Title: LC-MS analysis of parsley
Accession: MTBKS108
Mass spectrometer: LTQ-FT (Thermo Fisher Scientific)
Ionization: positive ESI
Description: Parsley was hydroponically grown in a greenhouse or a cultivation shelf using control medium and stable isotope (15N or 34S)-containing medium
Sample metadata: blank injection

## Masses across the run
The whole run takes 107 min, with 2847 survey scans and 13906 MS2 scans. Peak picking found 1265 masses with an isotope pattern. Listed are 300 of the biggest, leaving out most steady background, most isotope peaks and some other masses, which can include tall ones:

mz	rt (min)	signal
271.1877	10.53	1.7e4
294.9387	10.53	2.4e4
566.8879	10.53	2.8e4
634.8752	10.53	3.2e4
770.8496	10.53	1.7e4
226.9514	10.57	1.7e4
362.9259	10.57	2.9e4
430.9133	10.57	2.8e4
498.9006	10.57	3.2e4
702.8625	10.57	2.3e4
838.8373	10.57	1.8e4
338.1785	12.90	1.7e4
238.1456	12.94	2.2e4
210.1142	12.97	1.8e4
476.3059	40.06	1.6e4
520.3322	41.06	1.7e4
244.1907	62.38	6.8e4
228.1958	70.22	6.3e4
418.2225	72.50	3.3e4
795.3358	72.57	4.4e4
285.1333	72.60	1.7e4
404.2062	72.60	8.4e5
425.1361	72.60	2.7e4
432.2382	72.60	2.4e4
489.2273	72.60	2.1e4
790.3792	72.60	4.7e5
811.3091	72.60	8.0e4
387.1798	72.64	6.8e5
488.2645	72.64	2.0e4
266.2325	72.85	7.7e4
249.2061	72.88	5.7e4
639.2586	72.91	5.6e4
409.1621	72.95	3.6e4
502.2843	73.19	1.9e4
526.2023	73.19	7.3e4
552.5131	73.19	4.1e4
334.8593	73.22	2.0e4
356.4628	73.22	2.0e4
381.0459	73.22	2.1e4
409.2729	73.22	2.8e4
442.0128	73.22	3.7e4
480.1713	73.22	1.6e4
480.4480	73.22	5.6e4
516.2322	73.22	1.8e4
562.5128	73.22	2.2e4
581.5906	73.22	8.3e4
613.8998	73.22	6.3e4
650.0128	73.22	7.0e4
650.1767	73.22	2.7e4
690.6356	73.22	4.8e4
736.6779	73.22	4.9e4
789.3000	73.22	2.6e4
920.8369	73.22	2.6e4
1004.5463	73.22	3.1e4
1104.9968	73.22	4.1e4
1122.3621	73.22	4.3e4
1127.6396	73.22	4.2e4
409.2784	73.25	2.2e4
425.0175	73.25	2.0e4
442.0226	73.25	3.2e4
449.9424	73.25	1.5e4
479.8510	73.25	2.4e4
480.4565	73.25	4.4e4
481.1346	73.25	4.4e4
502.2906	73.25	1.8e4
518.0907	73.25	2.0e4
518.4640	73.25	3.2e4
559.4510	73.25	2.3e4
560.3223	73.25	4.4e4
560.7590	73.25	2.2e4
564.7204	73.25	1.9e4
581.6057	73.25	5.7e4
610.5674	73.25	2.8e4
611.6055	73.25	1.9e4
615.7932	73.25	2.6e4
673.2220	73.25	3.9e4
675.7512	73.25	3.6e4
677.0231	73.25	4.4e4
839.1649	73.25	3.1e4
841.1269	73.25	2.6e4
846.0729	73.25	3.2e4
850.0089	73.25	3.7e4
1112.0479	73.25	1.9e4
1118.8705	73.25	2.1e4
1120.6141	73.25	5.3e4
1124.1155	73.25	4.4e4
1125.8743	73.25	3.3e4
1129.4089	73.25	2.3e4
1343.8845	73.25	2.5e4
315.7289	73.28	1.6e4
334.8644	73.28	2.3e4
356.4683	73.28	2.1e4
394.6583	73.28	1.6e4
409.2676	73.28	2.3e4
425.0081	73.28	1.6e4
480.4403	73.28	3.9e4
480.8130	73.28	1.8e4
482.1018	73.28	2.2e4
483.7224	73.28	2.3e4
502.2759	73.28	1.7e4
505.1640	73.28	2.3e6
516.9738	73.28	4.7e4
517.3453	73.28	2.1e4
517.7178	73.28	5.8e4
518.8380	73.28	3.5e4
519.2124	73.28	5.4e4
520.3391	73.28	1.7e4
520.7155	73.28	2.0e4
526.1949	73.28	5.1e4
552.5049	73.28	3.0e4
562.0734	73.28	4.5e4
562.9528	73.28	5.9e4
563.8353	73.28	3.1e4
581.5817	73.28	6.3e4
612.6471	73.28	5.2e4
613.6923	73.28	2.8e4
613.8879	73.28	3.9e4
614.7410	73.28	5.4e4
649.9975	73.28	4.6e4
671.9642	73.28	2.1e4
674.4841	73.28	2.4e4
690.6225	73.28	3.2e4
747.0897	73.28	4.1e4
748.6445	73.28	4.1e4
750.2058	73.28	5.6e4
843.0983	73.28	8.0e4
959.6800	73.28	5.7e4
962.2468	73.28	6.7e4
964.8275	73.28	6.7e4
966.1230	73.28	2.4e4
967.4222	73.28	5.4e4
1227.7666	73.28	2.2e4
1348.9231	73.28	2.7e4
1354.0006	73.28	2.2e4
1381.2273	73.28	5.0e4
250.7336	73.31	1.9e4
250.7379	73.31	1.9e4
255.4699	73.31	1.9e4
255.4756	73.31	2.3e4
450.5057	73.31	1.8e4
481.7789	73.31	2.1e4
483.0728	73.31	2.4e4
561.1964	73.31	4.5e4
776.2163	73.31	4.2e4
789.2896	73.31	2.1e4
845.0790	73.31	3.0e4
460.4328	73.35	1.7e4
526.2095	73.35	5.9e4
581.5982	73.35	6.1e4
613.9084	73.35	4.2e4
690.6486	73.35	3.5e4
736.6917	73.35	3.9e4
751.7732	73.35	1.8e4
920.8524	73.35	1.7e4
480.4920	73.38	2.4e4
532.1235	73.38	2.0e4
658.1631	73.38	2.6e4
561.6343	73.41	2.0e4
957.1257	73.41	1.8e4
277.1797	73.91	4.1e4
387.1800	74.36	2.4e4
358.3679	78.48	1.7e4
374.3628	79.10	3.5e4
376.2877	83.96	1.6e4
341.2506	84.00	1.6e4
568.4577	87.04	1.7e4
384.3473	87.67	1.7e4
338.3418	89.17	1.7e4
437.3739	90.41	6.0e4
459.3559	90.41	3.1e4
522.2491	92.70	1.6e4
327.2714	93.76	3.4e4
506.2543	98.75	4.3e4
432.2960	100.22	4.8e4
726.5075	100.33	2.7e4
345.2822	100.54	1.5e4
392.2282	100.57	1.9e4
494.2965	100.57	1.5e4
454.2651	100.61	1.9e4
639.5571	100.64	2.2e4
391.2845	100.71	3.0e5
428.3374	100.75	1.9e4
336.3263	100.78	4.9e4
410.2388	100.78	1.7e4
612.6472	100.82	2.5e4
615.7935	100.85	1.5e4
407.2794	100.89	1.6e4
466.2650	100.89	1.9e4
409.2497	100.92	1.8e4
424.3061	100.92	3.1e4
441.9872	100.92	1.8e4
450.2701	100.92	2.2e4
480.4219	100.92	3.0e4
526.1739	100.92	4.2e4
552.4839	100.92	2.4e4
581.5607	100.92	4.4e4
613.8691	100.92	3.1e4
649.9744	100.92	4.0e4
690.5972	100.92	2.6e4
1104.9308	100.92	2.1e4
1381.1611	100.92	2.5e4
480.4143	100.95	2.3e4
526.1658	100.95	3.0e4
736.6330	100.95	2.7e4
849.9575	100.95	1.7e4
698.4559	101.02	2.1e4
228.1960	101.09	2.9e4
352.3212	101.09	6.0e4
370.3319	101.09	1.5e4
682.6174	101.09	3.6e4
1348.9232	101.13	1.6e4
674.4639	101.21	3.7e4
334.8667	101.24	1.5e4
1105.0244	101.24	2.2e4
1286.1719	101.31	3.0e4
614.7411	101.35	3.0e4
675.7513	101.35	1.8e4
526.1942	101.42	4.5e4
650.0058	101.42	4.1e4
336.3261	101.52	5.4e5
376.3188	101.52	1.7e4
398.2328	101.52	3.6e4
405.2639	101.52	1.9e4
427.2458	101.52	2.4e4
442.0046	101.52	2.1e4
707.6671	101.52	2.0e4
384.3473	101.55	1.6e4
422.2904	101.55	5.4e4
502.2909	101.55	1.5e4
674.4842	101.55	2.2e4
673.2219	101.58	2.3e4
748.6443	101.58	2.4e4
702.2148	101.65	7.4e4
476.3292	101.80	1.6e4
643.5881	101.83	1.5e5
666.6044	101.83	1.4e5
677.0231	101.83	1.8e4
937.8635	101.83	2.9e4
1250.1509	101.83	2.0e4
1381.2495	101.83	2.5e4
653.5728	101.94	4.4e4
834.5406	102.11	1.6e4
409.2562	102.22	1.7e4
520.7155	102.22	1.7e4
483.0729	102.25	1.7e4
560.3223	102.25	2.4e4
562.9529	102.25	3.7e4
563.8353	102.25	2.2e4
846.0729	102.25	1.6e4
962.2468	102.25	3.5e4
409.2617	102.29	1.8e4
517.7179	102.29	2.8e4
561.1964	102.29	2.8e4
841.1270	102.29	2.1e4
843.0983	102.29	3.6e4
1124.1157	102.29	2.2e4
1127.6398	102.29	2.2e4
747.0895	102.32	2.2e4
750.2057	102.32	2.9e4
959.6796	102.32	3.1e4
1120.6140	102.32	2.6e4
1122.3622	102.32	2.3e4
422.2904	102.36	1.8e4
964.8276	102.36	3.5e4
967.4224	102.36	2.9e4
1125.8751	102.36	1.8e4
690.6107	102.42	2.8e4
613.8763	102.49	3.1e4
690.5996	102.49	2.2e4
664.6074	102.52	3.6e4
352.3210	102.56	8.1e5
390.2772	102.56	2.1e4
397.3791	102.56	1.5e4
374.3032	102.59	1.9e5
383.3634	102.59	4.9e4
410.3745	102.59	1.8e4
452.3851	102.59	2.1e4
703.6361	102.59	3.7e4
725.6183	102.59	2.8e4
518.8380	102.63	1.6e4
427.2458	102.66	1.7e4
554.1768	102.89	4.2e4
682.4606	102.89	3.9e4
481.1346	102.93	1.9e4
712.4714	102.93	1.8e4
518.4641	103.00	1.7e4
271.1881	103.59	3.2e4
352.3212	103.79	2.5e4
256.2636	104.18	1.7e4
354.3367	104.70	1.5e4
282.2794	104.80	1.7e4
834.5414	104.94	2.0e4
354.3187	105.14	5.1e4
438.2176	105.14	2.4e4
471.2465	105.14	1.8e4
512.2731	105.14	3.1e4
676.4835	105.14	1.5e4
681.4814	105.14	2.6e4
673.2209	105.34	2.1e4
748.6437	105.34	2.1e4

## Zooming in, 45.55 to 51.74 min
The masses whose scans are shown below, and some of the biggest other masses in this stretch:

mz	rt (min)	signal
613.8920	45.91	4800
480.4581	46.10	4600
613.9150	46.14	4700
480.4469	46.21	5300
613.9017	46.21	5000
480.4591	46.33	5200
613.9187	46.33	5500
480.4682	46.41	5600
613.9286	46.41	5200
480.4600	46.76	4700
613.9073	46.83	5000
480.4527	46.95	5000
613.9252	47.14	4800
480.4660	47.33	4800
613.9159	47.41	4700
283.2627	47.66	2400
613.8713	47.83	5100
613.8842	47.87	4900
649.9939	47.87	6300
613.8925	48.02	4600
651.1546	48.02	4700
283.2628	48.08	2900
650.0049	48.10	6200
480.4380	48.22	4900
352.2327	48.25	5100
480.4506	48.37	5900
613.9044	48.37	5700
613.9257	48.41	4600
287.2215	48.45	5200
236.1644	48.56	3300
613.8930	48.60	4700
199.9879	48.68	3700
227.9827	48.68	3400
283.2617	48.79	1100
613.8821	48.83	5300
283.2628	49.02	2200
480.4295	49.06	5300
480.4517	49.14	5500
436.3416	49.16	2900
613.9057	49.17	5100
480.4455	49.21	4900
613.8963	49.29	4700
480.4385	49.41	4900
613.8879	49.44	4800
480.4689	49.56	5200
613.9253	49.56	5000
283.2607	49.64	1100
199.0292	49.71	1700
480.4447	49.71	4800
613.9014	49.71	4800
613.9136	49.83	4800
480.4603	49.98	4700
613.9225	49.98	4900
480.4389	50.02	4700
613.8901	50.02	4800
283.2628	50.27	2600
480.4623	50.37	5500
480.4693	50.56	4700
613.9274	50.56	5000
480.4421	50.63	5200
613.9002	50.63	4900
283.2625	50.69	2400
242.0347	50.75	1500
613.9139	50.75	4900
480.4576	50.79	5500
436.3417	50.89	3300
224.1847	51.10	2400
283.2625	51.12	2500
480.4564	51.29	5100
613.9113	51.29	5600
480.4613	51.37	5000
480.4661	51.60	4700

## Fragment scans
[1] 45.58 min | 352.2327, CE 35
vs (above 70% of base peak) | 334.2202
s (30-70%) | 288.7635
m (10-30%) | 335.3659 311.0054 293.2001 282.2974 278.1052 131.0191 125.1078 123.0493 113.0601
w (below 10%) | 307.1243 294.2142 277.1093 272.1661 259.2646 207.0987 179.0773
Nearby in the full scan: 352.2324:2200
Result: No confident formula. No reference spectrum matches.

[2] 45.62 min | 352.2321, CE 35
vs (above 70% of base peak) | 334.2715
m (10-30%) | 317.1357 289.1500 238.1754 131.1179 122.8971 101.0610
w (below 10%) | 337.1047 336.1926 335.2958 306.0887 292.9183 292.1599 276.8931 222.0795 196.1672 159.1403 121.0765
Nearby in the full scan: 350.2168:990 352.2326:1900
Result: No confident formula. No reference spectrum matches.

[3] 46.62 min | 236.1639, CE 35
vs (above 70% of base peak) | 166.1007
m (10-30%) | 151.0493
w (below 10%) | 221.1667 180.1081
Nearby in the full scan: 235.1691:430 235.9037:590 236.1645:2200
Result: Best ion formula, uncertain: C14H22NO2+. A better scan would help confirm this. Some main peaks are unassigned, so the spectrum may be mixed.

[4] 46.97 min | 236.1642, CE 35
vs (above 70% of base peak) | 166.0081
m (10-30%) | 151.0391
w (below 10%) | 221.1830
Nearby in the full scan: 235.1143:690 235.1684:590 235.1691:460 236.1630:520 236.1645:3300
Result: Best ion formula, uncertain: C14H22NO2+. A better scan would help confirm this. Some main peaks are unassigned, so the spectrum may be mixed.

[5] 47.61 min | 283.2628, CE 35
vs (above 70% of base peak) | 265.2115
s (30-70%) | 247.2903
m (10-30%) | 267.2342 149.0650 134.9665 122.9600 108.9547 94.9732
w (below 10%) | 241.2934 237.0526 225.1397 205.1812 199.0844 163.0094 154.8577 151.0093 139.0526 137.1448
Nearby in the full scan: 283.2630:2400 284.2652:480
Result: Best ion formula, uncertain: C18H35O2+. Some main peaks are unassigned, so the spectrum may be mixed.

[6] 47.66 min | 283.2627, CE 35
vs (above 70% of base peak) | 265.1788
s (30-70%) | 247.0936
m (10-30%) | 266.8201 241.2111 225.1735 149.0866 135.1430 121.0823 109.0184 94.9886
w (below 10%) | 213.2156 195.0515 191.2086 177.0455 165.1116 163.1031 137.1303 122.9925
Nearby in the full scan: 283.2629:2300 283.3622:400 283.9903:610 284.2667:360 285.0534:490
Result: Best ion formula, uncertain: C18H35O2+. A better scan would help confirm this. Some main peaks are unassigned, so the spectrum may be mixed.

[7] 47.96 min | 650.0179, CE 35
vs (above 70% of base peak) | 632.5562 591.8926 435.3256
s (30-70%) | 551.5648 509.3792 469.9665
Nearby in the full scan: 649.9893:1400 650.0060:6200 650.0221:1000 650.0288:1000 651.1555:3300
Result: Reads as inorganic or metal-containing ion. The spectrum may be mixed.

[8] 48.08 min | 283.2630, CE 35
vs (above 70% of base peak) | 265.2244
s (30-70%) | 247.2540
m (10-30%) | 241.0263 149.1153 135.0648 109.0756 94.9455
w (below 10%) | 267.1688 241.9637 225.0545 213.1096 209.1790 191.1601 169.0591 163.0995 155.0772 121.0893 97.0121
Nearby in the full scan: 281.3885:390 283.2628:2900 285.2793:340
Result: Best ion formula, uncertain: C18H35O2+. Some main peaks are unassigned, so the spectrum may be mixed.

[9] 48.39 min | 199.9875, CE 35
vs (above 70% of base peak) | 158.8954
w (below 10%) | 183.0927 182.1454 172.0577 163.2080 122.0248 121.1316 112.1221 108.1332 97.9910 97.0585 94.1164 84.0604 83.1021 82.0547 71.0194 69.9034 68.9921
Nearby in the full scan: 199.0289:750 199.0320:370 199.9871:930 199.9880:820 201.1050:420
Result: Reads as inorganic or metal-containing ion. A better scan would help confirm this.

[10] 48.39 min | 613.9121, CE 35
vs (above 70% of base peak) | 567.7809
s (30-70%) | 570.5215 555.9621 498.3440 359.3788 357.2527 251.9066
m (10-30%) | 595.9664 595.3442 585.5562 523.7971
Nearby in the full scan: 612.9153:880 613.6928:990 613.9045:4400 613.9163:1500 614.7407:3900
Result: Reads as inorganic or metal-containing ion. The spectrum may be mixed.

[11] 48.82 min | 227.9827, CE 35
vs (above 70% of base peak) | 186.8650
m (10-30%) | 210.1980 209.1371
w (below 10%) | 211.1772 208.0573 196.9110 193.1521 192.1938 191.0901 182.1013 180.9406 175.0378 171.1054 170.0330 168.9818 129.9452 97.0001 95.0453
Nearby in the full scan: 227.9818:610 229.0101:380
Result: Reads as inorganic or metal-containing ion. A better scan would help confirm this.

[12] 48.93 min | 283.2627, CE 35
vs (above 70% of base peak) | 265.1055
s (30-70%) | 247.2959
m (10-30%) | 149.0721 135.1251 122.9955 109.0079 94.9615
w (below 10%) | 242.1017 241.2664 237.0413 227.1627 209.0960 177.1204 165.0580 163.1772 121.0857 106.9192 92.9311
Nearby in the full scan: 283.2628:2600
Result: Best ion formula, uncertain: C18H35O2+. Some main peaks are unassigned, so the spectrum may be mixed.

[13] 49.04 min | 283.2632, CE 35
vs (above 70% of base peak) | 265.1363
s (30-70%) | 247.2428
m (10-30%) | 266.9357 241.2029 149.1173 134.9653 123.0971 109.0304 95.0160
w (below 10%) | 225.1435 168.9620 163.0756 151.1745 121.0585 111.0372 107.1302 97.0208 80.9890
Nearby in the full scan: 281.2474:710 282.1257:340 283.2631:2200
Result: Best ion formula, uncertain: C18H35O2+. Some main peaks are unassigned, so the spectrum may be mixed.

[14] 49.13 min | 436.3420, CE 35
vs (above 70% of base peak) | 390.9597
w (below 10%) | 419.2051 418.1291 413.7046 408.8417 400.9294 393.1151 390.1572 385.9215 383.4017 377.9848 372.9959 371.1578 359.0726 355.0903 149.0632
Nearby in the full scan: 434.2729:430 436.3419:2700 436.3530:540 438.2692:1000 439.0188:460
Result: Best ion formula, uncertain: C26H46NO4+. Some main peaks are unassigned, so the spectrum may be mixed.

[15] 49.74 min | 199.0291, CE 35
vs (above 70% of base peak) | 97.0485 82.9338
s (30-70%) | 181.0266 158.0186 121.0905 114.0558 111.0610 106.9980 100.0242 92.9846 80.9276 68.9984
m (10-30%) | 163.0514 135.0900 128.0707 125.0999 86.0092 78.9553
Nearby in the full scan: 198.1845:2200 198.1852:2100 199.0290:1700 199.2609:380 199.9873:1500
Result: Mass differences fit HCl to 163.0514. No confident formula. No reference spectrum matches.

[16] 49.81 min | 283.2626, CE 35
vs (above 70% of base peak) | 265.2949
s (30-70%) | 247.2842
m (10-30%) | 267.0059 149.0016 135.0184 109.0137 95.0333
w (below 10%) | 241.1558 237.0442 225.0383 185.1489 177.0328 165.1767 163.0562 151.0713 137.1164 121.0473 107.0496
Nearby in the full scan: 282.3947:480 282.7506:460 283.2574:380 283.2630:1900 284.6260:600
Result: Best ion formula, uncertain: C18H35O2+. Some main peaks are unassigned, so the spectrum may be mixed.

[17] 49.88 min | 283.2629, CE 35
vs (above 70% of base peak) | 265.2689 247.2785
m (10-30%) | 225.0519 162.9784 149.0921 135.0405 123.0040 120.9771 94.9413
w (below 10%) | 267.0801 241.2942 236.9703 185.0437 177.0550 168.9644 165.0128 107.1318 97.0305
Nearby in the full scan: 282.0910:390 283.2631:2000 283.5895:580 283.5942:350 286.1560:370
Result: Best ion formula, uncertain: C18H35O2+. Some main peaks are unassigned, so the spectrum may be mixed.

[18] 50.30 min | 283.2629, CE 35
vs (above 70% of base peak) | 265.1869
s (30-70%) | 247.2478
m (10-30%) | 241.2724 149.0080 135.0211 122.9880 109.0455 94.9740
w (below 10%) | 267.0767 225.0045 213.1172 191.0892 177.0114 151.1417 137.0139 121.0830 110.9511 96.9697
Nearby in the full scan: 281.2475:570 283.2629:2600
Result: Best ion formula, uncertain: C18H35O2+. Some main peaks are unassigned, so the spectrum may be mixed.

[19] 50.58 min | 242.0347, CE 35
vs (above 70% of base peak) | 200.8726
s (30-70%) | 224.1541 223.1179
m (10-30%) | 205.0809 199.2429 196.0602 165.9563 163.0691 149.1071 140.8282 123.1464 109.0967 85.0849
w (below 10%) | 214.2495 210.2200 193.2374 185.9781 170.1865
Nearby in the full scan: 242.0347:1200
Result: No confident formula. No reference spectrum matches.

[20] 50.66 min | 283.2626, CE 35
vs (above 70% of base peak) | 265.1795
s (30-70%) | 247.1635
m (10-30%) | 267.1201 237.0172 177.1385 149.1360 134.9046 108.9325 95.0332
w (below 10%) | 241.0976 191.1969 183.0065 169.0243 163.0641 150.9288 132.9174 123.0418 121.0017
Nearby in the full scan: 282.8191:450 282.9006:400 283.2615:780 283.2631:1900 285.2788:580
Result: Best ion formula, uncertain: C18H35O2+. A better scan would help confirm this. Some main peaks are unassigned, so the spectrum may be mixed.

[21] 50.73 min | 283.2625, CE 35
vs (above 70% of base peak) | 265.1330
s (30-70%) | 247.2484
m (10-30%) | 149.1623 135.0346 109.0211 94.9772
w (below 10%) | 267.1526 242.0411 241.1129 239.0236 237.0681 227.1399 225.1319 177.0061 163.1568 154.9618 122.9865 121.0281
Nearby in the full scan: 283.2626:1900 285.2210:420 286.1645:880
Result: Best ion formula, uncertain: C18H35O2+. A better scan would help confirm this. Some main peaks are unassigned, so the spectrum may be mixed.

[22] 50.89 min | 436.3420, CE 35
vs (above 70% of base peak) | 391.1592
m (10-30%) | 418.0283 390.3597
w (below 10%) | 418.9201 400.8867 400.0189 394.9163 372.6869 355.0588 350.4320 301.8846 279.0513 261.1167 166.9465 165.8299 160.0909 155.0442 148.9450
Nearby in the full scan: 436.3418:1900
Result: Best ion formula, uncertain: C26H46NO4+. Some main peaks are unassigned, so the spectrum may be mixed.

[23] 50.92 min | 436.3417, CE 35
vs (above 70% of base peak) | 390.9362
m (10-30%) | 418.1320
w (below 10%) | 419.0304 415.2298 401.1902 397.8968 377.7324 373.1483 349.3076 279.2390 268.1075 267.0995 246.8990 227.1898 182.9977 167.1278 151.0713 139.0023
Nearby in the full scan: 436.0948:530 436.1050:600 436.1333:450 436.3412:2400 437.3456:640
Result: Best ion formula, uncertain: C26H46NO4+. Some main peaks are unassigned, so the spectrum may be mixed.

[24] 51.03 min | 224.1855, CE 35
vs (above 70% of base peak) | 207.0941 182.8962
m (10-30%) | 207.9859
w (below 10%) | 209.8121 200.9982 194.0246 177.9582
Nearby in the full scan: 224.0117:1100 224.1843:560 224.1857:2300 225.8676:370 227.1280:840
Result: Best ion formula, uncertain: C10H26NO4+. Another ion of the same compound would help confirm this. Some main peaks are unassigned, so the spectrum may be mixed.

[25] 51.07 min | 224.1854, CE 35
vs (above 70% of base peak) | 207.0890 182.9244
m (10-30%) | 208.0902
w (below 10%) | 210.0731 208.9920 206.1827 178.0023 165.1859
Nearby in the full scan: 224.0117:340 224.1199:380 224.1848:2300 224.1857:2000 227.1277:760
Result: Best ion formula, uncertain: C10H26NO4+. Another ion of the same compound would help confirm this. Some main peaks are unassigned, so the spectrum may be mixed. The spectrum may be mixed.

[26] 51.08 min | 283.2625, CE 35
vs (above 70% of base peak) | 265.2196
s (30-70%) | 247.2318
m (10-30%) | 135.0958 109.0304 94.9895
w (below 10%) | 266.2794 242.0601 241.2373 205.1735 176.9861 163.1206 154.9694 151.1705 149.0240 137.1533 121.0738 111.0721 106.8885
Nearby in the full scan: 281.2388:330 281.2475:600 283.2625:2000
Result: Ion formula C18H35O2+; adduct and structure open. A better scan would help confirm this. Some main peaks are unassigned, so the spectrum may be mixed.

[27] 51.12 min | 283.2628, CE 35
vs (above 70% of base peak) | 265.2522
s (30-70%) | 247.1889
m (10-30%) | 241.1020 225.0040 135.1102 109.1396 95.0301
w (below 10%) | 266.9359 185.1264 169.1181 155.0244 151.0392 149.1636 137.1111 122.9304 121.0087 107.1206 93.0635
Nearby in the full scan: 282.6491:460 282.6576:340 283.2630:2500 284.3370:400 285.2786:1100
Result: Likely formula C18H34O2 ([M+H]+, ion C18H35O2+). Some main peaks are unassigned, so the spectrum may be mixed.

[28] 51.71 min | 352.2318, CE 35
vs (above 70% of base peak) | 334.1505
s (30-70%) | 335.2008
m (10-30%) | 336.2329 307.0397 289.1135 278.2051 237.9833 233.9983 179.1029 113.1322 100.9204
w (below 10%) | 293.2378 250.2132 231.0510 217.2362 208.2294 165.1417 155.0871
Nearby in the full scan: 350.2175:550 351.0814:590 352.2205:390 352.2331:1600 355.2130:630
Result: No confident formula. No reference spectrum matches.

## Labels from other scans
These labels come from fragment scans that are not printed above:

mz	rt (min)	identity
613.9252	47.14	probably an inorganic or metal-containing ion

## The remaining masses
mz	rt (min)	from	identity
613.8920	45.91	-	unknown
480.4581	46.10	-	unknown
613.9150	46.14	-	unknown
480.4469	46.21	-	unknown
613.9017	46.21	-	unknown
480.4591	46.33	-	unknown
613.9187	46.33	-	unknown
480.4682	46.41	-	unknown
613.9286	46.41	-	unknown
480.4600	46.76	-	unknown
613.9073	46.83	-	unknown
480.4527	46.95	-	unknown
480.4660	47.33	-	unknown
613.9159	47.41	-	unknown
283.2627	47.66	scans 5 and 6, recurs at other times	tentatively C18H35O2+ (the spectrum may be mixed) (perhaps background, or a peak's tail)
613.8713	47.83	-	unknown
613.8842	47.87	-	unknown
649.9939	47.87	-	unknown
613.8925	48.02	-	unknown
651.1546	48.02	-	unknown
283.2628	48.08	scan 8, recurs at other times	tentatively C18H35O2+ (the spectrum may be mixed) (perhaps background, or a peak's tail)
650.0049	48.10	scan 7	probably an inorganic or metal-containing ion
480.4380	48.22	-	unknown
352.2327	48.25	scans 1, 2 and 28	unknown
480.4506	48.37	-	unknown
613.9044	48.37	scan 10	probably an inorganic or metal-containing ion
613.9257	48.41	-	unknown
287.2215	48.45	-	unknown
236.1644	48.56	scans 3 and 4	tentatively C14H22NO2+ (the spectrum may be mixed)
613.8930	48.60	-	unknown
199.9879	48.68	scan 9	probably an inorganic or metal-containing ion
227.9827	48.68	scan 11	probably an inorganic or metal-containing ion
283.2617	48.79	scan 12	tentatively C18H35O2+ (the spectrum may be mixed)
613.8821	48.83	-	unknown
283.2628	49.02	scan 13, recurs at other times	tentatively C18H35O2+ (the spectrum may be mixed) (perhaps background, or a peak's tail)
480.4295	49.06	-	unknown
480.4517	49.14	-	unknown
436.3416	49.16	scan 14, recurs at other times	tentatively C26H46NO4+ (the spectrum may be mixed) (perhaps background, or a peak's tail)
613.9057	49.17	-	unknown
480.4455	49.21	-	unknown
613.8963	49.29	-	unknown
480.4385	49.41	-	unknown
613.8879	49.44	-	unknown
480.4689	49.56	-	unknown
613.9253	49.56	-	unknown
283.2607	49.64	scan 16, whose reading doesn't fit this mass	unknown
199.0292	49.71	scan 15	unknown
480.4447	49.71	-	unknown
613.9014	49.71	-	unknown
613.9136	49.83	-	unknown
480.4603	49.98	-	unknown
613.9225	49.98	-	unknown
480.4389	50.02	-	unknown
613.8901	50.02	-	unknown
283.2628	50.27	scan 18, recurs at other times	tentatively C18H35O2+ (the spectrum may be mixed) (perhaps background, or a peak's tail)
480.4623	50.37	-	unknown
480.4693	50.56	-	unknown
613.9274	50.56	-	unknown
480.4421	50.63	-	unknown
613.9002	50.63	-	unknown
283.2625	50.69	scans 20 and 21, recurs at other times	tentatively C18H35O2+ (the spectrum may be mixed) (perhaps background, or a peak's tail)
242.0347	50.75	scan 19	unknown
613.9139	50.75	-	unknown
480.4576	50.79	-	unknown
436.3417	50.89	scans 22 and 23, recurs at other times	tentatively C26H46NO4+ (the spectrum may be mixed) (perhaps background, or a peak's tail)
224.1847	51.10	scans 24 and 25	tentatively C10H26NO4+ (the spectrum may be mixed)
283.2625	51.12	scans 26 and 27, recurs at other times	probably C18H34O2 [M+H]+ (the spectrum may be mixed) (perhaps background, or a peak's tail)
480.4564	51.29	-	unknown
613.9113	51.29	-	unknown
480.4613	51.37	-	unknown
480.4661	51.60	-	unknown